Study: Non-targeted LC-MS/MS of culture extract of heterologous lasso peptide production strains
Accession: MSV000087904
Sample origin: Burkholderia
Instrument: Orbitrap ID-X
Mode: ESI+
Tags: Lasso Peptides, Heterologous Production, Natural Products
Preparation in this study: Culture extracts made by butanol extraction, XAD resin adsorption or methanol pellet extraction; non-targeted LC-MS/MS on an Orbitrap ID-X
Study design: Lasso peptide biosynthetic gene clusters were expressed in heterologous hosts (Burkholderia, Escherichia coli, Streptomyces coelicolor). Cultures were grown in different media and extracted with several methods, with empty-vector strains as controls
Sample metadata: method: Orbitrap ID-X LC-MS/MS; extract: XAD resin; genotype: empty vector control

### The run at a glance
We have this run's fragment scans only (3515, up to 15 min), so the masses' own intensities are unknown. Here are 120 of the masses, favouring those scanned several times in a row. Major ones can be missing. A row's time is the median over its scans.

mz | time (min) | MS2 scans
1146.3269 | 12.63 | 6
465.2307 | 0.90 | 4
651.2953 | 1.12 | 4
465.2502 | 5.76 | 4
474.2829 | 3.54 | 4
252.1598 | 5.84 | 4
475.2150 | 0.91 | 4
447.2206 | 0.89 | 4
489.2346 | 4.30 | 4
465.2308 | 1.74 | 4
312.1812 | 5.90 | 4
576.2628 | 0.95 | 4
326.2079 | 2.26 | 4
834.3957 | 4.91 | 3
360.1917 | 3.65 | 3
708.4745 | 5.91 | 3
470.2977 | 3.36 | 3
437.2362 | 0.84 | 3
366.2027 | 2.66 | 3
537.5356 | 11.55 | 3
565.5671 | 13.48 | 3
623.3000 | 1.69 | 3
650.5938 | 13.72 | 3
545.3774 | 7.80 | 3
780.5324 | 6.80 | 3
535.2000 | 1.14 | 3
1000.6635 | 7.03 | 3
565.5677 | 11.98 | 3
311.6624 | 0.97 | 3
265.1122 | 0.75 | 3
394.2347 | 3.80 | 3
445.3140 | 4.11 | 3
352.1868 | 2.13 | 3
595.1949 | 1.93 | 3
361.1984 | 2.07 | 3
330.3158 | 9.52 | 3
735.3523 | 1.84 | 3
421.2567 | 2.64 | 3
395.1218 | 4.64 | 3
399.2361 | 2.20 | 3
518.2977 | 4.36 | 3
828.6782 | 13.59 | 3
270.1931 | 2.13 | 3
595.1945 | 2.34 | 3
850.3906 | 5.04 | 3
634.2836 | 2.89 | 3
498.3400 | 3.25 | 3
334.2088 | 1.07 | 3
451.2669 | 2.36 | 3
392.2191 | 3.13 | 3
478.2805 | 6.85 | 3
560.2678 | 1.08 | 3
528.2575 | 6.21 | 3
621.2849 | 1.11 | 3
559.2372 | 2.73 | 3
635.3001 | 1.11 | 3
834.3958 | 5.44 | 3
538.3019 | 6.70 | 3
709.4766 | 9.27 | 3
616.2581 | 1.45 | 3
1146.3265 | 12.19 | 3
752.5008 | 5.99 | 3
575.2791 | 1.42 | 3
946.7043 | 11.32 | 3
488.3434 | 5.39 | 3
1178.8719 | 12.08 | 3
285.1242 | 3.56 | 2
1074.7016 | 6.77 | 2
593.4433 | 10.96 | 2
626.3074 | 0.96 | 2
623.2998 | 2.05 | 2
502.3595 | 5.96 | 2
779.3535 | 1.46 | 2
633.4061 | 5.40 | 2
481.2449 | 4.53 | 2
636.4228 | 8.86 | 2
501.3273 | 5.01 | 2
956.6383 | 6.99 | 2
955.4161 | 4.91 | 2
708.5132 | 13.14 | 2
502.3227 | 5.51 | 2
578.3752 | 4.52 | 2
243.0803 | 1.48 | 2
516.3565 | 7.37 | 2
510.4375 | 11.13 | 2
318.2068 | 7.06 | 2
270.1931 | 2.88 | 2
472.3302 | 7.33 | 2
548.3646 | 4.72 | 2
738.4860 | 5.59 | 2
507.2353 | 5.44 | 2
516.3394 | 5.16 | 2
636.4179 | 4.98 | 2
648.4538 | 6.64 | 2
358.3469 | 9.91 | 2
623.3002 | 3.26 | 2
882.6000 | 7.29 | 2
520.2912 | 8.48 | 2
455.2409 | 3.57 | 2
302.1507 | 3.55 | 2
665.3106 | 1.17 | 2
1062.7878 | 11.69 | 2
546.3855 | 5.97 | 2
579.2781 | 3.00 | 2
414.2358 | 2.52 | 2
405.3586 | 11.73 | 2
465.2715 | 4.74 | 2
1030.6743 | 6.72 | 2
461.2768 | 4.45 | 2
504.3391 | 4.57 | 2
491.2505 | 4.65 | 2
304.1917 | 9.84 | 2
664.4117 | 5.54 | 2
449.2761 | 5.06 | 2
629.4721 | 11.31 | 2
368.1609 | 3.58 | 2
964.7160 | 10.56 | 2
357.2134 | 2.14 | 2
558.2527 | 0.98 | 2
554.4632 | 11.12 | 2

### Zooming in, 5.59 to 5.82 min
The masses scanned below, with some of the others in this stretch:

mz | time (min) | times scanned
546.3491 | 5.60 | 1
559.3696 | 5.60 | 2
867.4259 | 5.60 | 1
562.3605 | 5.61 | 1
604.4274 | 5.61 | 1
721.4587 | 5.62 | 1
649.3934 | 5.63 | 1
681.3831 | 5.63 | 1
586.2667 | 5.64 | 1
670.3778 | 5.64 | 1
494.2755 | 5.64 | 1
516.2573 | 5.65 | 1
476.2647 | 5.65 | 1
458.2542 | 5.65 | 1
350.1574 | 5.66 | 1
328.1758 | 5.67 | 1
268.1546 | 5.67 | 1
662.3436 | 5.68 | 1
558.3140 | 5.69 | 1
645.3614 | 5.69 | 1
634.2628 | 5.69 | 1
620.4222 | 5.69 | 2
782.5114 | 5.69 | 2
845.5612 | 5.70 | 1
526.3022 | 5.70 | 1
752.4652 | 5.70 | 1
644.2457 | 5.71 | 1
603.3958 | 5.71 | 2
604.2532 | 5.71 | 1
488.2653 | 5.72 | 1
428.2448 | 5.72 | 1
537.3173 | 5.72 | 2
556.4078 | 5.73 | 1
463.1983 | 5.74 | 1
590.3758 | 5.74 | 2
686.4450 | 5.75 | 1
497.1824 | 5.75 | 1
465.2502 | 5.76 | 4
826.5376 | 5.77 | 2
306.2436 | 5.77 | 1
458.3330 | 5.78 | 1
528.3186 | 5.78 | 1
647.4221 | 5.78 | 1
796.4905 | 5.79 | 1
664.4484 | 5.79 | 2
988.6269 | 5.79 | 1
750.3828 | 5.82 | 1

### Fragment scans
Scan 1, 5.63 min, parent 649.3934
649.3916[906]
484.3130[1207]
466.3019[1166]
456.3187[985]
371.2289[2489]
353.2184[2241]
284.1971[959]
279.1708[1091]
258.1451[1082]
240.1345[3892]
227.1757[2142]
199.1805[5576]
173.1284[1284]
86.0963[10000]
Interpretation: C32H53N6O8+; most likely C32H52N6O8 as [M+H]+. No structure assigned. Confidence 0.97.
Assigned peaks:
86.0963: C5H12N+
173.1284: C8H17N2O2+
199.1805: C11H23N2O+
227.1757: C12H23N2O2+
240.1345: C11H18N3O3+
258.1451: C11H20N3O4+
279.1708: C15H23N2O3+
284.1971: C14H26N3O3+
371.2289: C17H31N4O5+
456.3187: C22H42N5O5+
466.3019: C23H40N5O5+
484.3130: C23H42N5O6+
649.3916: precursor

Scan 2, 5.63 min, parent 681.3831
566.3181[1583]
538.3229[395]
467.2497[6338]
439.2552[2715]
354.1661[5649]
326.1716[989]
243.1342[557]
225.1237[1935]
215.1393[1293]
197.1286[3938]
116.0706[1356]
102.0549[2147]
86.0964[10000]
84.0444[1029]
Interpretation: C32H53N6O10+; most likely C32H52N6O10 as [M+H]+. No structure assigned. Confidence 0.81.
Assigned peaks:
84.0444: C4H6NO+
86.0964: C5H12N+
102.0549: C4H8NO2+
116.0706: C5H10NO2+
197.1286: C10H17N2O2+
215.1393: C10H19N2O3+
225.1237: C11H17N2O3+
243.1342: C11H19N2O4+
326.1716: C15H24N3O5+
354.1661: C16H24N3O6+
467.2497: C22H35N4O7+
566.3181: C27H44N5O8+

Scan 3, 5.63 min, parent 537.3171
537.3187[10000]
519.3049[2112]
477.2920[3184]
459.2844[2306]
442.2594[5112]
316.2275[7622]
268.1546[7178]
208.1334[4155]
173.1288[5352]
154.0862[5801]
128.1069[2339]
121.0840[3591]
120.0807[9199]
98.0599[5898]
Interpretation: C28H45N2O8+; most likely C28H44N2O8 as [M+H]+. No structure assigned. Confidence 0.82.
Assigned peaks:
98.0599: C5H8NO+
120.0807: C8H10N+
128.1069: C7H14NO+
154.0862: C8H12NO2+
173.1288: C8H17N2O2+
208.1334: C12H18NO2+
268.1546: C14H22NO4+
316.2275: C20H30NO2+
442.2594: C26H36NO5+
459.2844: C26H39N2O5+ (loss of C2H6O3)
519.3049: C28H43N2O7+ (loss of H2O)
537.3187: precursor

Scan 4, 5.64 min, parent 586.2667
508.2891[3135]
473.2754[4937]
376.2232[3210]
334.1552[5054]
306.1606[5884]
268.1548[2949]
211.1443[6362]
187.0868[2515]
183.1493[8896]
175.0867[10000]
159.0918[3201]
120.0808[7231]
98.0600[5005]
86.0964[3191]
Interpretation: C32H36N5O6+; most likely C32H35N5O6 as [M+H]+. No structure assigned. Confidence 0.96.
Assigned peaks:
86.0964: C5H12N+
98.0600: C5H8NO+
120.0808: C8H10N+
159.0918: C10H11N2+
175.0867: C10H11N2O+
183.1493: C10H19N2O+
187.0868: C11H11N2O+
211.1443: C11H19N2O2+
268.1548: C14H22NO4+
306.1606: C19H20N3O+
334.1552: C20H20N3O2+
376.2232: C20H30N3O4+
Chance of each structure for C32H35N5O6 [M+H]+:
NC(Cc1ccccc1)C(=O)NC(Cc1c[nH]c2ccccc12)C(=O)NC(CO)C(=O)NC(Cc1ccccc1)C(=O)O (in silico), p=9%
NC(Cc1ccccc1)C(=O)NC(Cc1c[nH]c2ccccc12)C(=O)NC(Cc1ccccc1)C(=O)NC(CO)C(=O)O (in silico), p=3%
other, p=88%

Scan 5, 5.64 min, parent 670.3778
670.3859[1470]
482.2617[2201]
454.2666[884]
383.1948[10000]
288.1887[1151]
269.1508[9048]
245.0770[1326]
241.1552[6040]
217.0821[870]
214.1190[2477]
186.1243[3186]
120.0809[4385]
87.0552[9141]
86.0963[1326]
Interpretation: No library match. No confident formula. Fragments with one fitting formula: 120.0809 C8H10N+, 87.0552 C3H7N2O+, 86.0963 C5H12N+.

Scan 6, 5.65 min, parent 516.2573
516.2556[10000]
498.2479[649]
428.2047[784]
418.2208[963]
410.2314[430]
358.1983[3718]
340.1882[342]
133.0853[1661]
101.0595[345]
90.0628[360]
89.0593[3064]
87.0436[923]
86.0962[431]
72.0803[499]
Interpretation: The ion is C26H39NNaO8+. Another ion of the same compound would help confirm this. Confidence 0.97.
Assigned peaks:
72.0803: C4H10N+
86.0962: C5H12N+
87.0436: C4H7O2+
89.0593: C4H9O2+
101.0595: C5H9O2+
340.1882: C19H27NNaO3+
358.1983: C19H29NNaO4+
418.2208: C21H33NNaO6+ (loss of C5H6O2)
428.2047: C22H31NNaO6+ (loss of C4H8O2)
498.2479: C26H37NNaO7+ (loss of H2O)
516.2556: precursor

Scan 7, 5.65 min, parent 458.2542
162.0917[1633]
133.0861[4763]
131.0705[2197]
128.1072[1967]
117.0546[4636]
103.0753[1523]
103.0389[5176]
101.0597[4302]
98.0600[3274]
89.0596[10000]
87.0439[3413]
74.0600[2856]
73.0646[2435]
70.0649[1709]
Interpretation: Best ion formula, uncertain: C26H36NO6+. Confidence 0.57.
Assigned peaks:
70.0649: C4H8N+
73.0646: C4H9O+
74.0600: C3H8NO+
87.0439: C4H7O2+
98.0600: C5H8NO+
101.0597: C5H9O2+
103.0389: C4H7O3+
103.0753: C5H11O2+
117.0546: C5H9O3+
128.1072: C7H14NO+
131.0705: C6H11O3+
162.0917: C10H12NO+

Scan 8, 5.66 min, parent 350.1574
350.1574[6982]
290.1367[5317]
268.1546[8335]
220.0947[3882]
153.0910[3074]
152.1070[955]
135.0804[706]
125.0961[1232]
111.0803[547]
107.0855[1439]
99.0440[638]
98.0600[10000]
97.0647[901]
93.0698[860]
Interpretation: Best ion formula, uncertain: C16H25NNaO6+. Confidence 0.54.
Assigned peaks:
93.0698: C7H9+
97.0647: C6H9O+
98.0600: C5H8NO+
99.0440: C5H7O2+
107.0855: C8H11+
111.0803: C7H11O+
125.0961: C8H13O+
135.0804: C9H11O+
152.1070: C9H14NO+
153.0910: C9H13O2+
220.0947: C10H15NNaO3+
268.1546: C14H22NO4+ (loss of C2H3NaO2)
290.1367: C14H21NNaO4+ (loss of C2H4O2)
350.1574: precursor
Chance of each structure for C16H25NO6 [M+Na]+:
CC(=O)OC(C)C=CC(=O)NC1CC(C)C(CC(=O)O)OC1C (in silico), p=8%
CC(=O)OCC=C(C)C(=O)NC1OC(CC(=O)O)C(C)CC1C (in silico), p=3%
other, p=89%

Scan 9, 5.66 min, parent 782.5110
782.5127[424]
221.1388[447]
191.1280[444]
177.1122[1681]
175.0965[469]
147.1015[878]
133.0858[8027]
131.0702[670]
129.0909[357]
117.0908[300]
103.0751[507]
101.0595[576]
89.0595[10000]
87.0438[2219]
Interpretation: Best ion formula, uncertain: C35H76NO17+. Confidence 0.63.
Assigned peaks:
87.0438: C4H7O2+
89.0595: C4H9O2+
101.0595: C5H9O2+
103.0751: C5H11O2+
131.0702: C6H11O3+
147.1015: C7H15O3+
175.0965: C8H15O4+
177.1122: C8H17O4+
191.1280: C9H19O4+
221.1388: C10H21O5+
782.5127: precursor

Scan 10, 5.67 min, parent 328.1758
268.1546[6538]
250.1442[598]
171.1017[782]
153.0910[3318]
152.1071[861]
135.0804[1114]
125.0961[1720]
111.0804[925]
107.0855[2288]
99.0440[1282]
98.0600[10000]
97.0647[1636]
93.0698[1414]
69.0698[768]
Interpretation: The ion is C16H26NO6+. Confidence 0.97.
Assigned peaks:
69.0698: C5H9+
93.0698: C7H9+
97.0647: C6H9O+
98.0600: C5H8NO+
99.0440: C5H7O2+
107.0855: C8H11+
111.0804: C7H11O+
125.0961: C8H13O+
135.0804: C9H11O+
152.1071: C9H14NO+
153.0910: C9H13O2+
171.1017: C9H15O3+
250.1442: C14H20NO3+ (loss of C2H6O3)
268.1546: C14H22NO4+ (loss of C2H4O2)

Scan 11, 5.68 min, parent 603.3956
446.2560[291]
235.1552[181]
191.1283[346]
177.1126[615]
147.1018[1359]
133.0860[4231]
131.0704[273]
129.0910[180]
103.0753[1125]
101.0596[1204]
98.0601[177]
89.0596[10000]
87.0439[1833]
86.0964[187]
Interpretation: [M+H]+ of C28H58O13; a weak lead is OCCOCCOCCOCCOCCOCCCCOCCCCOCCOCCOCCOCCOCCO or something close to it. Confidence 0.51. Likely class: Organooxygen compounds.
Assigned peaks:
87.0439: C4H7O2+
89.0596: C4H9O2+
101.0596: C5H9O2+
103.0753: C5H11O2+
147.1018: C7H15O3+
177.1126: C8H17O4+

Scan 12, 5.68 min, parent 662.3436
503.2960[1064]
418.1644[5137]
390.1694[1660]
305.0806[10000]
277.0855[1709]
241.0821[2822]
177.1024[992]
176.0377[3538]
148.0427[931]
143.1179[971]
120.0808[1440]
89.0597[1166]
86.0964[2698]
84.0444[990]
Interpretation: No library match. No confident formula. Fragments with one fitting formula: 143.1179 C7H15N2O+, 120.0808 C8H10N+, 89.0597 C4H9O2+, 86.0964 C5H12N+, 84.0444 C4H6NO+.

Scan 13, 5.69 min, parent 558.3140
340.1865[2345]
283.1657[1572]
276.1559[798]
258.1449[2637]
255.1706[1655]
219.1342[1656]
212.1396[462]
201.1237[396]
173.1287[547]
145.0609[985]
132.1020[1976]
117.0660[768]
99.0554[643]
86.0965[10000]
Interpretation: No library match. Ranked ion formulas (unconfirmed): C25H44N5O9+, score 0.32. Fragments with one fitting formula: 173.1287 C8H17N2O2+, 145.0609 C5H9N2O3+, 132.1020 C6H14NO2+, 117.0660 C4H9N2O2+, 99.0554 C4H7N2O+, 86.0965 C5H12N+.

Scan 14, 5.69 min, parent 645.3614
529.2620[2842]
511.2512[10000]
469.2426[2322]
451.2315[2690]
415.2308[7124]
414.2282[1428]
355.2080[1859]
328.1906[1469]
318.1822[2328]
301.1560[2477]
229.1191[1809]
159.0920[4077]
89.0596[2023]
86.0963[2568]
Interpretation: Best ion formula, uncertain: C32H49N6O8+. Confidence 0.52.
Assigned peaks:
86.0963: C5H12N+
159.0920: C10H11N2+
318.1822: C17H24N3O3+
328.1906: C20H26NO3+
414.2282: C24H32NO5+
415.2308: C17H31N6O6+
469.2426: C22H35N3O8+•
511.2512: C22H35N6O8+

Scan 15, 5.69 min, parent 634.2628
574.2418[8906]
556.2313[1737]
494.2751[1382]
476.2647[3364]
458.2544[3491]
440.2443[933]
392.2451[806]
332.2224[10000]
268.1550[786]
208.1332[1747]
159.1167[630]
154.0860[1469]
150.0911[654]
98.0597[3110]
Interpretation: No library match. No confident formula. Losses from the precursor: C2H4O2 to 574.2418. Fragments with one fitting formula: 159.1167 C12H15+, 154.0860 C8H12NO2+, 150.0911 C9H12NO+, 98.0597 C5H8NO+.

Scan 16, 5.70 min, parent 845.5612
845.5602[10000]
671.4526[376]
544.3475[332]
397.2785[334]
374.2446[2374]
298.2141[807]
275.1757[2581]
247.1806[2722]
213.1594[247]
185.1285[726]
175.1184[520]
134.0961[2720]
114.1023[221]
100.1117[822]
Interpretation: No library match. No confident formula. Fragments with one fitting formula: 134.0961 C9H12N+, 114.1023 C5H12N3+, 100.1117 C6H14N+.

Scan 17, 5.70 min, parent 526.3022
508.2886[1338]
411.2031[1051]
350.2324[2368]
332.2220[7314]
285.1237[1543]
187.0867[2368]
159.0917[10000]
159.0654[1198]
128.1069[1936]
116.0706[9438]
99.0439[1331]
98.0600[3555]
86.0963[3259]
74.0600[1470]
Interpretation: C27H44NO9+; most likely C27H43NO9 as [M+H]+. No structure assigned. Confidence 0.72.
Assigned peaks:
74.0600: C3H8NO+
86.0963: C5H12N+
98.0600: C5H8NO+
99.0439: C5H7O2+
116.0706: C5H10NO2+
128.1069: C7H14NO+
159.0654: C7H11O4+
332.2220: C20H30NO3+
350.2324: C20H32NO4+
411.2031: C21H31O8+

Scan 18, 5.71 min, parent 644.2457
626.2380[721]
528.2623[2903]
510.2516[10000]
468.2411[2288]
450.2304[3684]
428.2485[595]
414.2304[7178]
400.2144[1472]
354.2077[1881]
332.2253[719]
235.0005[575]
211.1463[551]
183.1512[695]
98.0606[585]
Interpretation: Best ion formula, uncertain: C27H44NNaO13P+. Another ion of the same compound would help confirm this.

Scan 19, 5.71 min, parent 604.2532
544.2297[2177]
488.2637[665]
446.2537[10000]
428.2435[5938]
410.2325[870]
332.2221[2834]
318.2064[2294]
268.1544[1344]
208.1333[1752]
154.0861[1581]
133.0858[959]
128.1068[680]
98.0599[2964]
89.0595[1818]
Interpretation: Best ion formula, uncertain: C27H43NO12P+. Confidence 0.51.
Assigned peaks:
89.0595: C4H9O2+
98.0599: C5H8NO+
128.1068: C7H14NO+
154.0861: C8H12NO2+
208.1333: C12H18NO2+
268.1544: C14H22NO4+
318.2064: C19H28NO3+
332.2221: C20H30NO3+
410.2325: C25H32NO4+
428.2435: C25H34NO5+
446.2537: C25H36NO6+
544.2297: C25H39NO10P+ (loss of C2H4O2)

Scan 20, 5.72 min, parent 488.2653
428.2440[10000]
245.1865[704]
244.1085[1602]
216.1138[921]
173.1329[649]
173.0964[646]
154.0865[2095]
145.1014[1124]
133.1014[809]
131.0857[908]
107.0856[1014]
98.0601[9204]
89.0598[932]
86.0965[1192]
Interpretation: C27H38NO7+; most likely C27H37NO7 as [M+H]+. No structure assigned. Confidence 0.73.
Assigned peaks:
86.0965: C5H12N+
98.0601: C5H8NO+
107.0856: C8H11+
131.0857: C10H11+
145.1014: C11H13+
154.0865: C8H12NO2+
173.0964: C12H13O+
173.1329: C13H17+
428.2440: C25H34NO5+ (loss of C2H4O2)

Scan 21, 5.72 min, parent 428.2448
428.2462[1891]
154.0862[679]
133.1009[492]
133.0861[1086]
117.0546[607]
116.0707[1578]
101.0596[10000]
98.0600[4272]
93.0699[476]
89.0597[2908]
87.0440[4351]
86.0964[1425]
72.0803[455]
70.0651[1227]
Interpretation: Best ion formula, uncertain: C25H34NO5+. Confidence 0.52.
Assigned peaks:
70.0651: C4H8N+
72.0803: C4H10N+
86.0964: C5H12N+
87.0440: C4H7O2+
93.0699: C7H9+
98.0600: C5H8NO+
101.0596: C5H9O2+
116.0707: C5H10NO2+
117.0546: C5H9O3+
154.0862: C8H12NO2+
428.2462: precursor

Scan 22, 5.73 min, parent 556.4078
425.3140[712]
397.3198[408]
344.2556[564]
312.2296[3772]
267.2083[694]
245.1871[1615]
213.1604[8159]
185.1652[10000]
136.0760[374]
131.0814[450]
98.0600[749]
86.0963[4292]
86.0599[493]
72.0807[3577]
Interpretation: C28H54N5O6+; most likely C28H53N5O6 as [M+H]+. No structure assigned. Confidence 0.96.
Assigned peaks:
72.0807: C4H10N+
86.0599: C4H8NO+
86.0963: C5H12N+
98.0600: C5H8NO+
131.0814: C5H11N2O2+
185.1652: C10H21N2O+
213.1604: C11H21N2O2+
245.1871: C12H25N2O3+
344.2556: C17H34N3O4+

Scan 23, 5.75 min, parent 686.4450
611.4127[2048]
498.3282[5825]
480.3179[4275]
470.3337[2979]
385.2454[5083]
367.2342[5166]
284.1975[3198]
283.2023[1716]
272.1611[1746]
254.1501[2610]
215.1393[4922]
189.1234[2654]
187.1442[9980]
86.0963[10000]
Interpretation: Best ion formula, uncertain: C32H60N7O9+. Confidence 0.66.
Assigned peaks:
86.0963: C5H12N+
187.1442: C9H19N2O2+
189.1234: C8H17N2O3+
215.1393: C10H19N2O3+
254.1501: C12H20N3O3+
283.2023: C15H27N2O3+
284.1975: C14H26N3O3+
385.2454: C18H33N4O5+
498.3282: C24H44N5O6+
611.4127: C30H55N6O7+ (loss of C2H5NO2)

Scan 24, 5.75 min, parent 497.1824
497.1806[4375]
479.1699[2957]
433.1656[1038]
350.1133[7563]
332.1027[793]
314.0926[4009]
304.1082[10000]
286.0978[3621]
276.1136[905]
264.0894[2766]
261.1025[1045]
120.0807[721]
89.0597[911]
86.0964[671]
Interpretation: C28H25N4O5+; most likely C28H24N4O5 as [M+H]+. No structure assigned. Confidence 0.91. Likely class: Carboxylic acids and derivatives.
Assigned peaks:
86.0964: C5H12N+
120.0807: C8H10N+
261.1025: C17H13N2O+
264.0894: C16H12N2O2+•
276.1136: C17H14N3O+
286.0978: C18H12N3O+
304.1082: C18H14N3O2+
314.0926: C19H12N3O2+
332.1027: C19H14N3O3+
350.1133: C19H16N3O4+
433.1656: C27H21N4O2+ (loss of CH2O2 + H2O)
479.1699: C28H23N4O4+ (loss of H2O)
497.1806: precursor
Chance of each structure for C28H24N4O5 [M+H]+:
O=C(O)C(Cc1ccccc1)NC(=O)C(Cc1c[nH]c2ccccc12)n1c(=O)[nH]c2ccccc2c1=O, p=30%
O=C(O)C(Cc1ccccc1)NC(=O)C1C(O)c2c([nH]c3ccccc23)C2Nc3ccccc3C(=O)N21 (in silico), p=4%
other, p=66%

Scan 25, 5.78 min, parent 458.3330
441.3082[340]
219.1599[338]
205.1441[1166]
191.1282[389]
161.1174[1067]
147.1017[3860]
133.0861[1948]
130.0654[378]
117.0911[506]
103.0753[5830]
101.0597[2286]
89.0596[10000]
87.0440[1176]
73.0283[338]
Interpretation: C21H48NO9+; most likely C21H44O9 as [M+NH4]+. No structure assigned. Confidence 0.91. Likely class: Organooxygen compounds.
Assigned peaks:
87.0440: C4H7O2+
89.0596: C4H9O2+
101.0597: C5H9O2+
103.0753: C5H11O2+
117.0911: C6H13O2+
147.1017: C7H15O3+
161.1174: C8H17O3+
205.1441: C10H21O4+

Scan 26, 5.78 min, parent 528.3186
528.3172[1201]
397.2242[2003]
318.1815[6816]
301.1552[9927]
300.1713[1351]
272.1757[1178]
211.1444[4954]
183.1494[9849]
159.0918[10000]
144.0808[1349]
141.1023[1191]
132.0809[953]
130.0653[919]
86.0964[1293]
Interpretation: C28H42N5O5+; most likely C28H41N5O5 as [M+H]+. No structure assigned. Confidence 0.99.
Assigned peaks:
86.0964: C5H12N+
130.0653: C9H8N+
132.0809: C9H10N+
141.1023: C7H13N2O+
144.0808: C10H10N+
159.0918: C10H11N2+
183.1494: C10H19N2O+
211.1444: C11H19N2O2+
272.1757: C16H22N3O+
300.1713: C17H22N3O2+
301.1552: C17H21N2O3+
318.1815: C17H24N3O3+
397.2242: C22H29N4O3+
528.3172: precursor

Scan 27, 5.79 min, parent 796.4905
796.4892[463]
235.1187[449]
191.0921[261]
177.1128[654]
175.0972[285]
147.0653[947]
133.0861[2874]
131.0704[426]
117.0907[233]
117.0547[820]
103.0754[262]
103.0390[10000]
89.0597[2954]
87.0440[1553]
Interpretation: C35H74NO18+; most likely C35H70O18 as [M+NH4]+. No structure assigned. Confidence 0.93.
Assigned peaks:
87.0440: C4H7O2+
89.0597: C4H9O2+
103.0390: C4H7O3+
117.0547: C5H9O3+
131.0704: C6H11O3+
147.0653: C6H11O4+
177.1128: C8H17O4+
235.1187: C10H19O6+
796.4892: precursor

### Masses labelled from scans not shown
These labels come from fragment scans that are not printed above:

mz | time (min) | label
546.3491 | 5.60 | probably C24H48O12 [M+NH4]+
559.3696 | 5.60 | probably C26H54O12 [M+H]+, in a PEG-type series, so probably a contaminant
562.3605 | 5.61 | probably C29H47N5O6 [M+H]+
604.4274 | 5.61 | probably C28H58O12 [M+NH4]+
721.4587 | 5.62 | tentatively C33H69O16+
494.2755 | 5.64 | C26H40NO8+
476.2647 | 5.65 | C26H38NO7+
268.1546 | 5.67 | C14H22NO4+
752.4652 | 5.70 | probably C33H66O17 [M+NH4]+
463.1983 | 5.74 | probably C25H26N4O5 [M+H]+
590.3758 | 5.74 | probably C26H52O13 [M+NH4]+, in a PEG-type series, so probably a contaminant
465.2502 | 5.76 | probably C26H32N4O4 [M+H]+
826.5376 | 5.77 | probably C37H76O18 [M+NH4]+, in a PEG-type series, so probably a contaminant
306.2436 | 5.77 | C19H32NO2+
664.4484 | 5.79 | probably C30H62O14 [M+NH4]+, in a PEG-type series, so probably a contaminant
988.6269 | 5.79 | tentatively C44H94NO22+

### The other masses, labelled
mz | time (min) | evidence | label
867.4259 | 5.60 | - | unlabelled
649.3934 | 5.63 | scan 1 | probably C32H52N6O8 [M+H]+
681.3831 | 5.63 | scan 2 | probably C32H52N6O10 [M+H]+
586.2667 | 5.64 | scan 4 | probably C32H35N5O6 [M+H]+
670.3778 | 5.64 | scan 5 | unlabelled
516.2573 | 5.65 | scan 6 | probably C26H39NNaO8+
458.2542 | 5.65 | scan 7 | tentatively C26H36NO6+
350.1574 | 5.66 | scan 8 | tentatively C16H25NNaO6+
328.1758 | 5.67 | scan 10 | C16H26NO6+
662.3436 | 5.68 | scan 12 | unlabelled
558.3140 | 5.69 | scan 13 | unlabelled
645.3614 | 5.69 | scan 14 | tentatively C32H49N6O8+
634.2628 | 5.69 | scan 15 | unlabelled
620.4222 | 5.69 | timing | probably [M+NH4]+ of the molecule that gives 603.3958 (tentatively OCCOCCOCCOCCOCCOCCCCOCCCCOCCOCCOCCOCCOCCO or an isomer), usually a lab contaminant
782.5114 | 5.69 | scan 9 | tentatively C35H76NO17+, in a PEG-type series, so probably a contaminant
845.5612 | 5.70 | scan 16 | unlabelled
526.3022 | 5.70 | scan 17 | probably C27H43NO9 [M+H]+
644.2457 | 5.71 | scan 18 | tentatively C27H44NNaO13P+
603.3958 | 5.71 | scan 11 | tentatively OCCOCCOCCOCCOCCOCCCCOCCCCOCCOCCOCCOCCOCCO or an isomer, C28H58O13 [M+H]+, usually a lab contaminant
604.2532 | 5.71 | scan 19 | tentatively C27H43NO12P+
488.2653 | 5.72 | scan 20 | probably C27H37NO7 [M+H]+
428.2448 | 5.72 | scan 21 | tentatively C25H34NO5+
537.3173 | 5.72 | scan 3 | probably C28H44N2O8 [M+H]+
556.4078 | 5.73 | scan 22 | probably C28H53N5O6 [M+H]+
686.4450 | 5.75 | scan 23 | tentatively C32H60N7O9+
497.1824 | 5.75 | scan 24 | probably C28H24N4O5 [M+H]+
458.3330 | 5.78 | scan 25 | probably C21H44O9 [M+NH4]+, in a PEG-type series, so probably a contaminant
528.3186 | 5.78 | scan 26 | probably C28H41N5O5 [M+H]+
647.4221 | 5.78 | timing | probably [M+H]+ of the molecule that gives 664.4484 (C30H62O14), in a PEG-type series, so probably a contaminant
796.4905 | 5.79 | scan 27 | probably C35H70O18 [M+NH4]+
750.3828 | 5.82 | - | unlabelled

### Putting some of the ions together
- At 5.71 min, 2 masses probably come from one molecule, tentatively OCCOCCOCCOCCOCCOCCCCOCCCCOCCOCCOCCOCCOCCO or an isomer (C28H58O13), usually a lab contaminant: 603.3958 [M+H]+ and 620.4222 [M+NH4]+.
- At 5.79 min, 2 masses probably come from one molecule, C30H62O14, in a PEG-type series, so probably a contaminant: 664.4484 [M+NH4]+ and 647.4221 [M+H]+.